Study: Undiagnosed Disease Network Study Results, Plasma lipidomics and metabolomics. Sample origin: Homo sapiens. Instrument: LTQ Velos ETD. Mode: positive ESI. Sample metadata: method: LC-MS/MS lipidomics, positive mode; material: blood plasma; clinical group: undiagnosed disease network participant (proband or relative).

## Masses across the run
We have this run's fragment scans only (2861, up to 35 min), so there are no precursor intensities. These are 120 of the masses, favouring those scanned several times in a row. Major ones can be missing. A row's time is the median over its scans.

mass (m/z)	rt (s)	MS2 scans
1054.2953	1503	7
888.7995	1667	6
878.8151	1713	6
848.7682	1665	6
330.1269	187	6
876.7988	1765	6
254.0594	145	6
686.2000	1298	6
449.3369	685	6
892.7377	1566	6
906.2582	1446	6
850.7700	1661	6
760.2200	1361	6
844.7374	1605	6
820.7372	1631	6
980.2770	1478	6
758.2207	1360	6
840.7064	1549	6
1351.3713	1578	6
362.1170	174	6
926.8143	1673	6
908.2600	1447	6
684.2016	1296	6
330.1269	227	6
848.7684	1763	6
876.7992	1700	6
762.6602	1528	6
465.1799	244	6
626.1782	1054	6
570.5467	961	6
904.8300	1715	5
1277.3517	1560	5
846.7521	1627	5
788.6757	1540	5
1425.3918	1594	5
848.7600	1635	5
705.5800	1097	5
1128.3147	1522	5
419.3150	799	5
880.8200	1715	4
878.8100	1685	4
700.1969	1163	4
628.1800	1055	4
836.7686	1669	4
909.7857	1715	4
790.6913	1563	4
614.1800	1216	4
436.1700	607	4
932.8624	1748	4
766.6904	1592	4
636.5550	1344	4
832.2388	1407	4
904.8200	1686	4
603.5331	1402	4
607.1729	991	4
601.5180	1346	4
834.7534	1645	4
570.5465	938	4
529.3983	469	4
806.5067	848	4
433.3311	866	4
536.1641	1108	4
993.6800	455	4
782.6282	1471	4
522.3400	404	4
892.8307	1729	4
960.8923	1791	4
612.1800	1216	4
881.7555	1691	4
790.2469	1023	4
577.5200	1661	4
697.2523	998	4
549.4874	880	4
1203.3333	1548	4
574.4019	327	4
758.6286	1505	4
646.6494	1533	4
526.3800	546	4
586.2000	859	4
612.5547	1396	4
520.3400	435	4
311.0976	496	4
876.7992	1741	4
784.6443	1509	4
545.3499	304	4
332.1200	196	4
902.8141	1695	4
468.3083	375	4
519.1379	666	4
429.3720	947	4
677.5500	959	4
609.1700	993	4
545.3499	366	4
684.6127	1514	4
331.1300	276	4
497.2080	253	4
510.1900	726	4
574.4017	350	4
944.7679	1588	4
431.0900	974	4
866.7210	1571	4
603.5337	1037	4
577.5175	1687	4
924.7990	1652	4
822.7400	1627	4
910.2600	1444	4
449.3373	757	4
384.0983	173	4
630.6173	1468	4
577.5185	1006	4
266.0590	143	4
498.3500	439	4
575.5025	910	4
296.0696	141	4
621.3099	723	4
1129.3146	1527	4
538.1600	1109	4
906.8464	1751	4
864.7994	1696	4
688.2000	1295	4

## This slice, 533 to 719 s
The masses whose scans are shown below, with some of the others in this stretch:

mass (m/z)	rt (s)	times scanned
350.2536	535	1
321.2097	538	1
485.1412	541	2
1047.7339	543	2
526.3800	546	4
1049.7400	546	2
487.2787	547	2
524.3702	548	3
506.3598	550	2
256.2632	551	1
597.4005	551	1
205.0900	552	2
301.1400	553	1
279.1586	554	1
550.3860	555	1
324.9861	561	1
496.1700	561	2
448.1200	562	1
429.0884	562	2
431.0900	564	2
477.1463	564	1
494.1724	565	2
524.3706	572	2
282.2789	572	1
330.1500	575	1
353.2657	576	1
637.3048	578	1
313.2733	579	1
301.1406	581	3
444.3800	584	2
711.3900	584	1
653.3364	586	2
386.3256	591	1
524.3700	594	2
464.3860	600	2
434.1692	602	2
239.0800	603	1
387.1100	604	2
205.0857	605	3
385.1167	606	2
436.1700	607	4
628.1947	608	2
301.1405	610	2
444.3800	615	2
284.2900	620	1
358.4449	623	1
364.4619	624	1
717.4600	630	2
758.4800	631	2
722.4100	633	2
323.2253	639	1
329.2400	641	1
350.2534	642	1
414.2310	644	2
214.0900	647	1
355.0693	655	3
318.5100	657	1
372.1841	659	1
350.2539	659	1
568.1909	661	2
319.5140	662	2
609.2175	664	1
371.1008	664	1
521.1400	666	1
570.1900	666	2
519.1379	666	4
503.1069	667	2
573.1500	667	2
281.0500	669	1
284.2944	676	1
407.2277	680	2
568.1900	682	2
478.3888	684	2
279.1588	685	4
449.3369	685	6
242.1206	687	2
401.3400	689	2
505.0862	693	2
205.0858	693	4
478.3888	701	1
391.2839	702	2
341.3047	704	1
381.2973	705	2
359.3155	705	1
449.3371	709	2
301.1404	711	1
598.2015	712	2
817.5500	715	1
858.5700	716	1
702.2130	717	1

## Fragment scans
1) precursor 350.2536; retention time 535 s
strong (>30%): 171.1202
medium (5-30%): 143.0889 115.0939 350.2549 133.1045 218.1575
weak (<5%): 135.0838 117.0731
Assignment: Candidate ion formulas, none certain: C18H40NOS2+, score 0.17.

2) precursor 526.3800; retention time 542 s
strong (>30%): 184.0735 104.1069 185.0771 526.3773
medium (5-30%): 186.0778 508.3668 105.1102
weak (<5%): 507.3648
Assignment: Ion formula probably C26H55NO7P+. The selected precursor is its M+2 isotope peak. (p = 0.85)

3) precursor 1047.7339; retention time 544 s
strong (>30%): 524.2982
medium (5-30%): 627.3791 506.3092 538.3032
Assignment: Ion formula probably C52H109N2O14P2+. This scan alone may not settle the call. Some main peaks are unassigned, so the spectrum may be mixed.

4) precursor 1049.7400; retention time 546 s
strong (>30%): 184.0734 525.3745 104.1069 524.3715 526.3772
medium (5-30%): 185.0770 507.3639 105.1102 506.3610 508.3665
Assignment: Ion formula probably C52H109N2O14P2+. The selected precursor is its M+2 isotope peak.

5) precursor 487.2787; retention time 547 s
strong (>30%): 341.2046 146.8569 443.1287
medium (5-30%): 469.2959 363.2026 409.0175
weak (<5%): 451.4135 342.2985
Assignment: Ion formula probably C23H45NaO7P+. This scan alone may not settle the call.

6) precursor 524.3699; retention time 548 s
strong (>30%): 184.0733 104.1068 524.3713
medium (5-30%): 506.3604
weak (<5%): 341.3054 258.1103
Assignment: LPC 18:0, C26H54NO7P, [M+H]+; lysophosphatidylcholine by its class-specific fragments.
Fragment ions:
524.3713 precursor
506.3604 C26H53NO6P+ (loss of H2O)
184.0733 C5H15NO4P+
104.1068 C5H14NO+

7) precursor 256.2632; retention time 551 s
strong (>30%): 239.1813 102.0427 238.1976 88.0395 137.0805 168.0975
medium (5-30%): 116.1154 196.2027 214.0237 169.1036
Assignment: Ion formula probably C16H34NO+. Some main peaks are unassigned, so the spectrum may be mixed.

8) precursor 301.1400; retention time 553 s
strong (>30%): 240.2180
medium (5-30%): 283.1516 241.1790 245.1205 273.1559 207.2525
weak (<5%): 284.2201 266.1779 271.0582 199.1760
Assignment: Ion formula probably C16H22NaO4+. This scan alone may not settle the call. Some main peaks are unassigned, so the spectrum may be mixed.

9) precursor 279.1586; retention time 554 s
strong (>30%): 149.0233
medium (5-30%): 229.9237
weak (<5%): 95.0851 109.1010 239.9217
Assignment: Likely formula C16H22O4 ([M+H]+, ion C16H23O4+). (p = 0.92). Class: Benzene and substituted derivatives.
Fragment ions:
149.0233 C8H5O3+ (loss of C8H18O)

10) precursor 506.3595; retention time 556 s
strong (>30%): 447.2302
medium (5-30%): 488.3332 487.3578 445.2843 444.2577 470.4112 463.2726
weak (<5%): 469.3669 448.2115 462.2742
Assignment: Ion formula probably C26H53NO6P+. This scan alone may not settle the call. Some main peaks are unassigned, so the spectrum may be mixed.

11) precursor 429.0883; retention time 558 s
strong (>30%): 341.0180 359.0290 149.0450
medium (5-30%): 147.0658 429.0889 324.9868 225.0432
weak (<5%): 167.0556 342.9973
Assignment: Likely siloxane background ion. (p = 0.95)

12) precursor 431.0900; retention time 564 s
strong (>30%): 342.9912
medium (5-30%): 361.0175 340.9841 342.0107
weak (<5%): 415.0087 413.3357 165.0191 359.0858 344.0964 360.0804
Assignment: Likely inorganic or metal-containing ion. This scan alone may not settle the call. (p = 0.78)

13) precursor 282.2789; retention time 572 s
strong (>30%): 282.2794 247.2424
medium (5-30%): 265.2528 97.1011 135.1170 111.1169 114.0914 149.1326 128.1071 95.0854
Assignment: A weak lead: FA 18:1 amide, C18H35NO, [M+H]+. (p = 0.53).
Fragment ions:
282.2794 precursor
265.2528 C18H33O+ (loss of NH3)
247.2424 C18H31+ (loss of H2O + NH3)
149.1326 C11H17+
135.1170 C10H15+
128.1071 C7H14NO+ (loss of C11H22)
114.0914 C6H12NO+ (loss of C12H24)
111.1169 C8H15+ (loss of C10H21NO)
97.1011 C7H13+ (loss of C11H23NO)
95.0854 C7H11+ (loss of C11H25NO)

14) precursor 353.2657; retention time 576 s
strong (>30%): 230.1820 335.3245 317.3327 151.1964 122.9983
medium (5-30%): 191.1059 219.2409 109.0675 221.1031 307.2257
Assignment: Precursor loses C2H6O to 307.2257.

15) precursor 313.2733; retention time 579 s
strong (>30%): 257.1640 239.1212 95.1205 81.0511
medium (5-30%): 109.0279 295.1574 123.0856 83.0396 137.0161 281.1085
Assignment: The ion is C19H37O3+. This scan alone may not settle the call. Some main peaks are unassigned, so the spectrum may be mixed.

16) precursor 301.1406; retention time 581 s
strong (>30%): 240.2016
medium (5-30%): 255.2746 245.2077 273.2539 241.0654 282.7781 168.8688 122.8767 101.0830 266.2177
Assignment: The ion is C16H22NaO4+. Another ion of the same compound would help confirm this. Some main peaks are unassigned, so the spectrum may be mixed.

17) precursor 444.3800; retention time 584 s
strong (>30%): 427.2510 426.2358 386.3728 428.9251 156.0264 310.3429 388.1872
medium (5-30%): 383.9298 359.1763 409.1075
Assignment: Ion formula probably C24H50N3O4+. This scan alone may not settle the call. Some main peaks are unassigned, so the spectrum may be mixed.

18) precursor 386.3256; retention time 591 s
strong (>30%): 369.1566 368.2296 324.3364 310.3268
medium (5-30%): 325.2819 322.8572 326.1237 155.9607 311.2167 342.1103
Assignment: Ion formula probably C22H44NO4+. Some main peaks are unassigned, so the spectrum may be mixed.

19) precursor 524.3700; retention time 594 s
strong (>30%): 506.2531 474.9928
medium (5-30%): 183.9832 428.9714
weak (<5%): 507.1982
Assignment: Ion formula probably C26H55NO7P+. Some main peaks are unassigned, so the spectrum may be mixed.

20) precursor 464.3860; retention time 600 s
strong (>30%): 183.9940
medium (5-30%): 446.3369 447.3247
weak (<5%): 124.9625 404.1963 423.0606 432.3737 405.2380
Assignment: The ion is C25H55NO4P+. This scan alone may not settle the call.

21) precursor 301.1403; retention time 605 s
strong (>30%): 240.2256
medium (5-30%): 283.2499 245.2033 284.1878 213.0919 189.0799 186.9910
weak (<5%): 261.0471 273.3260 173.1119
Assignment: Ion formula probably C16H22NaO4+. This scan alone may not settle the call. Some main peaks are unassigned, so the spectrum may be mixed.

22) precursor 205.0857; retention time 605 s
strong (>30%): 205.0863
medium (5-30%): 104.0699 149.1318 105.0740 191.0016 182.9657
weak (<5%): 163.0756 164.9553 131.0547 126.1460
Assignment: Ion formula probably C12H13O3+. This scan alone may not settle the call.

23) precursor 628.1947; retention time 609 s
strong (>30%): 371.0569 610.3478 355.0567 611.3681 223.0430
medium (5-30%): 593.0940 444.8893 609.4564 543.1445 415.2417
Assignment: Likely siloxane background ion. This scan alone may not settle the call. (p = 0.93)

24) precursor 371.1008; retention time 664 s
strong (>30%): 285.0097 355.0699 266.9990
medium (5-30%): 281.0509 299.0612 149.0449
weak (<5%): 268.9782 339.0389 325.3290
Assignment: Likely siloxane background ion. This scan alone may not settle the call. (p = 0.93)

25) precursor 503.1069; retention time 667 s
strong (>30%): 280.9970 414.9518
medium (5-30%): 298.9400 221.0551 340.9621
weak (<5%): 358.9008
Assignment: Ion formula probably C19H22Cl2N8NaO3+. This scan alone may not settle the call. (p = 0.70)

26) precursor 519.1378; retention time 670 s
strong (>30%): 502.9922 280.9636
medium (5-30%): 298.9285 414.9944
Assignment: Likely siloxane background ion. This scan alone may not settle the call. (p = 0.93)

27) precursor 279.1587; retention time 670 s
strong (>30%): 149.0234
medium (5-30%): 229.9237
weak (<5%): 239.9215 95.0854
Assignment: Likely formula C16H22O4 ([M+H]+, ion C16H23O4+). (p = 0.92). Class: Benzene and substituted derivatives.
Fragment ions:
149.0234 C8H5O3+ (loss of C8H18O)

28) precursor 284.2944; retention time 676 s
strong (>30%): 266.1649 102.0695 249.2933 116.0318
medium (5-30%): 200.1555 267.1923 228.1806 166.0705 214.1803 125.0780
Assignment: Ion formula probably C18H38NO+. Some main peaks are unassigned, so the spectrum may be mixed.

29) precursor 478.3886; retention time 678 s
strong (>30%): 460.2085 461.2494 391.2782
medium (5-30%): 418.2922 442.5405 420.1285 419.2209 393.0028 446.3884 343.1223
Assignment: Ion formula probably C29H52NO4+. Some main peaks are unassigned, so the spectrum may be mixed.

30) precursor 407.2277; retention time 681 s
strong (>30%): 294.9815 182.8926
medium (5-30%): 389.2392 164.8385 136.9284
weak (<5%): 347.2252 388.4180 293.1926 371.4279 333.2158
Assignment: Ion formula probably C20H39O4S2+. This scan alone may not settle the call. Some main peaks are unassigned, so the spectrum may be mixed.

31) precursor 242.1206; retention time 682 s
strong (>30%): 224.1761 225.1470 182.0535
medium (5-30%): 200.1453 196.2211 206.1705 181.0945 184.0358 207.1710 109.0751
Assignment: Ion formula probably C12H20NO2S+. This scan alone may not settle the call. Some main peaks are unassigned, so the spectrum may be mixed.

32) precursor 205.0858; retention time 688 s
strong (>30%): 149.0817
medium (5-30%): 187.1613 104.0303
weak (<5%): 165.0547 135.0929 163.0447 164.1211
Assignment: Ion formula probably C12H13O3+. This scan alone may not settle the call. Some main peaks are unassigned, so the spectrum may be mixed.

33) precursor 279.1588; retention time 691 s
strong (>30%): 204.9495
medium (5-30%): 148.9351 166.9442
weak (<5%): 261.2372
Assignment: The ion is C16H23O4+. This scan alone may not settle the call. Some main peaks are unassigned, so the spectrum may be mixed.

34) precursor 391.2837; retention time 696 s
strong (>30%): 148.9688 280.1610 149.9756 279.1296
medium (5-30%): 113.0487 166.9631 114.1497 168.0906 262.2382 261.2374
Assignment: Ion formula probably C24H39O4+. This scan alone may not settle the call. Some main peaks are unassigned, so the spectrum may be mixed.

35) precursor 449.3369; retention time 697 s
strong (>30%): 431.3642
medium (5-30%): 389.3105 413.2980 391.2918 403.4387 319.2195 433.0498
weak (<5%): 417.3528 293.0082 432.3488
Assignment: Ion formula probably C26H45N2O4+. This scan alone may not settle the call. Some main peaks are unassigned, so the spectrum may be mixed.

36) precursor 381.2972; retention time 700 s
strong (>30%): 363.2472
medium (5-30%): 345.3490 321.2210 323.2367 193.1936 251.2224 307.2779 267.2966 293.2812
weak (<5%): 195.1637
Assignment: Ion formula probably C21H42NaO4+. Another ion of the same compound would help confirm this. Some main peaks are unassigned, so the spectrum may be mixed.

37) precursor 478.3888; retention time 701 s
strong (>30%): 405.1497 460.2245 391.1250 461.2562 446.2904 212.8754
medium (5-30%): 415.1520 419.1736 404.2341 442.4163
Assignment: Ion formula probably C29H52NO4+. Some main peaks are unassigned, so the spectrum may be mixed.

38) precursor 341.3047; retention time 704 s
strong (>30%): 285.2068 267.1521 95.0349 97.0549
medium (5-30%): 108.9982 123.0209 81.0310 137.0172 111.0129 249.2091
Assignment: The ion is C21H41O3+. This scan alone may not settle the call. Some main peaks are unassigned, so the spectrum may be mixed.

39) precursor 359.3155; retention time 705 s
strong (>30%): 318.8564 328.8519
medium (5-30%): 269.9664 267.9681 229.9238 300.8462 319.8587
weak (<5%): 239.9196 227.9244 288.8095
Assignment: Ion formula probably C21H43O4+. This scan alone may not settle the call. Some main peaks are unassigned, so the spectrum may be mixed.

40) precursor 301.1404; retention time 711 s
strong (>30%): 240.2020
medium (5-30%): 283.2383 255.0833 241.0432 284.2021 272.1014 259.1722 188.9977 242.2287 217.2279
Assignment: The ion is C16H22NaO4+. This scan alone may not settle the call. Some main peaks are unassigned, so the spectrum may be mixed.

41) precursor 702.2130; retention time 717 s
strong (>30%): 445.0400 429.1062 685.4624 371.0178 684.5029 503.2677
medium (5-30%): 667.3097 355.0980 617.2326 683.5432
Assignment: Likely siloxane background ion. This scan alone may not settle the call. (p = 0.93)

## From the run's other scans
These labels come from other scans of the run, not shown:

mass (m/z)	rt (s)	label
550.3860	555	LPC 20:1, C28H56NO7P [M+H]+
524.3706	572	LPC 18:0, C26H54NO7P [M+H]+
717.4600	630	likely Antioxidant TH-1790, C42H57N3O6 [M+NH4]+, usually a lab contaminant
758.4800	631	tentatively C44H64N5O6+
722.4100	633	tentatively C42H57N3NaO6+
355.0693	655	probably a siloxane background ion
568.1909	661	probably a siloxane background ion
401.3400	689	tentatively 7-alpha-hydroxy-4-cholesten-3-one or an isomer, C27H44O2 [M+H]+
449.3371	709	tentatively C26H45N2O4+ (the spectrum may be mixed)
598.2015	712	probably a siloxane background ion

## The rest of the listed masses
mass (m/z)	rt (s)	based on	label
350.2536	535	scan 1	not assigned
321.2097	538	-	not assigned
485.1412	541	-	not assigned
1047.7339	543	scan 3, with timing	probably [2M+H]+ of the molecule that gives 524.3702 (LPC 18:0)
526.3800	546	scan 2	perhaps an isotope peak of C26H55NO7P+
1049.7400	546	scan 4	perhaps an isotope peak of C52H109N2O14P2+
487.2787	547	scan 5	tentatively C23H45NaO7P+
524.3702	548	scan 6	LPC 18:0, C26H54NO7P [M+H]+
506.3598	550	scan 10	tentatively C26H53NO6P+ (the spectrum may be mixed)
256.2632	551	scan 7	tentatively C16H34NO+ (the spectrum may be mixed)
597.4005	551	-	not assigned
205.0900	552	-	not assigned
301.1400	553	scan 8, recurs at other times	tentatively C16H22NaO4+ (the spectrum may be mixed) (perhaps background, or a peak's tail)
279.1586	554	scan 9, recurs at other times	probably C16H22O4 [M+H]+ (perhaps background, or a peak's tail)
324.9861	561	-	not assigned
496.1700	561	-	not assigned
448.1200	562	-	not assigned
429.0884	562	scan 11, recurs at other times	probably a siloxane background ion (perhaps background, or a peak's tail)
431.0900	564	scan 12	probably an inorganic or metal-containing ion
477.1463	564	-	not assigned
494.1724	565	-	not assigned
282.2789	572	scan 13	tentatively FA 18:1 amide, C18H35NO [M+H]+, usually a lab contaminant
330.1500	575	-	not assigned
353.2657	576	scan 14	not assigned
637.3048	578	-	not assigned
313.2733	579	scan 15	probably C19H37O3+ (the spectrum may be mixed)
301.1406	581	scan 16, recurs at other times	probably C16H22NaO4+ (the spectrum may be mixed) (perhaps background, or a peak's tail)
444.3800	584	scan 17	tentatively C24H50N3O4+ (the spectrum may be mixed)
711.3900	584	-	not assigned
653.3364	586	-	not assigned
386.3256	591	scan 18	tentatively C22H44NO4+ (the spectrum may be mixed)
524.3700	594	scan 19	tentatively C26H55NO7P+ (the spectrum may be mixed)
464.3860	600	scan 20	probably C25H55NO4P+
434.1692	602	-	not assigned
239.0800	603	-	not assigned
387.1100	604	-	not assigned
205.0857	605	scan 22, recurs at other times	tentatively C12H13O3+ (perhaps background, or a peak's tail)
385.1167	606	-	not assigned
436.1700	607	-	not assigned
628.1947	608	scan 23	probably a siloxane background ion
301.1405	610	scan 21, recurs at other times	tentatively C16H22NaO4+ (the spectrum may be mixed) (perhaps background, or a peak's tail)
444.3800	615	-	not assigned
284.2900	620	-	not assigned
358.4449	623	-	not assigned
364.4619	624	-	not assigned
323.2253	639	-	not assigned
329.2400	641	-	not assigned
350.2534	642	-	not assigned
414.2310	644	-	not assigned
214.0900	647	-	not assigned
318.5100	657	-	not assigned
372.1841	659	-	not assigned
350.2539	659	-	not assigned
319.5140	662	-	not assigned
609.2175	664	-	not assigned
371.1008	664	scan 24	probably a siloxane background ion
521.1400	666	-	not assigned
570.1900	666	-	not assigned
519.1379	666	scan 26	probably a siloxane background ion
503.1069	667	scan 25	tentatively C19H22Cl2N8NaO3+
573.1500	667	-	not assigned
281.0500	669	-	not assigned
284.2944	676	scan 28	tentatively C18H38NO+ (the spectrum may be mixed)
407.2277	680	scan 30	tentatively C20H39O4S2+ (the spectrum may be mixed)
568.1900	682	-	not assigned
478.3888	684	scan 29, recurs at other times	tentatively C29H52NO4+ (the spectrum may be mixed) (perhaps background, or a peak's tail)
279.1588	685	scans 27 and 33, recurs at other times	probably C16H22O4 [M+H]+ (perhaps background, or a peak's tail)
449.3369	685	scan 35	tentatively C26H45N2O4+ (the spectrum may be mixed)
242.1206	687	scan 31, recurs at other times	tentatively C12H20NO2S+ (the spectrum may be mixed) (perhaps background, or a peak's tail)
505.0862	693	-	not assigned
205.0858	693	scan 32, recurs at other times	tentatively C12H13O3+ (the spectrum may be mixed) (perhaps background, or a peak's tail)
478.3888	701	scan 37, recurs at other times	tentatively C29H52NO4+ (the spectrum may be mixed) (perhaps background, or a peak's tail)
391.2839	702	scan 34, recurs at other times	tentatively C24H39O4+ (the spectrum may be mixed) (perhaps background, or a peak's tail)
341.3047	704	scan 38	probably C21H41O3+ (the spectrum may be mixed)
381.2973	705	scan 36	tentatively C21H42NaO4+ (the spectrum may be mixed)
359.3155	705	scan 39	tentatively C21H43O4+ (the spectrum may be mixed)
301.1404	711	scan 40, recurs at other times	probably C16H22NaO4+ (the spectrum may be mixed) (perhaps background, or a peak's tail)
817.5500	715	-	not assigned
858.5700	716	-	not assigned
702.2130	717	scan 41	probably a siloxane background ion

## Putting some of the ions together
- At 548 s, 2 masses probably come from one molecule, LPC 18:0 (C26H54NO7P): 524.3702 [M+H]+ and 1047.7339 [2M+H]+.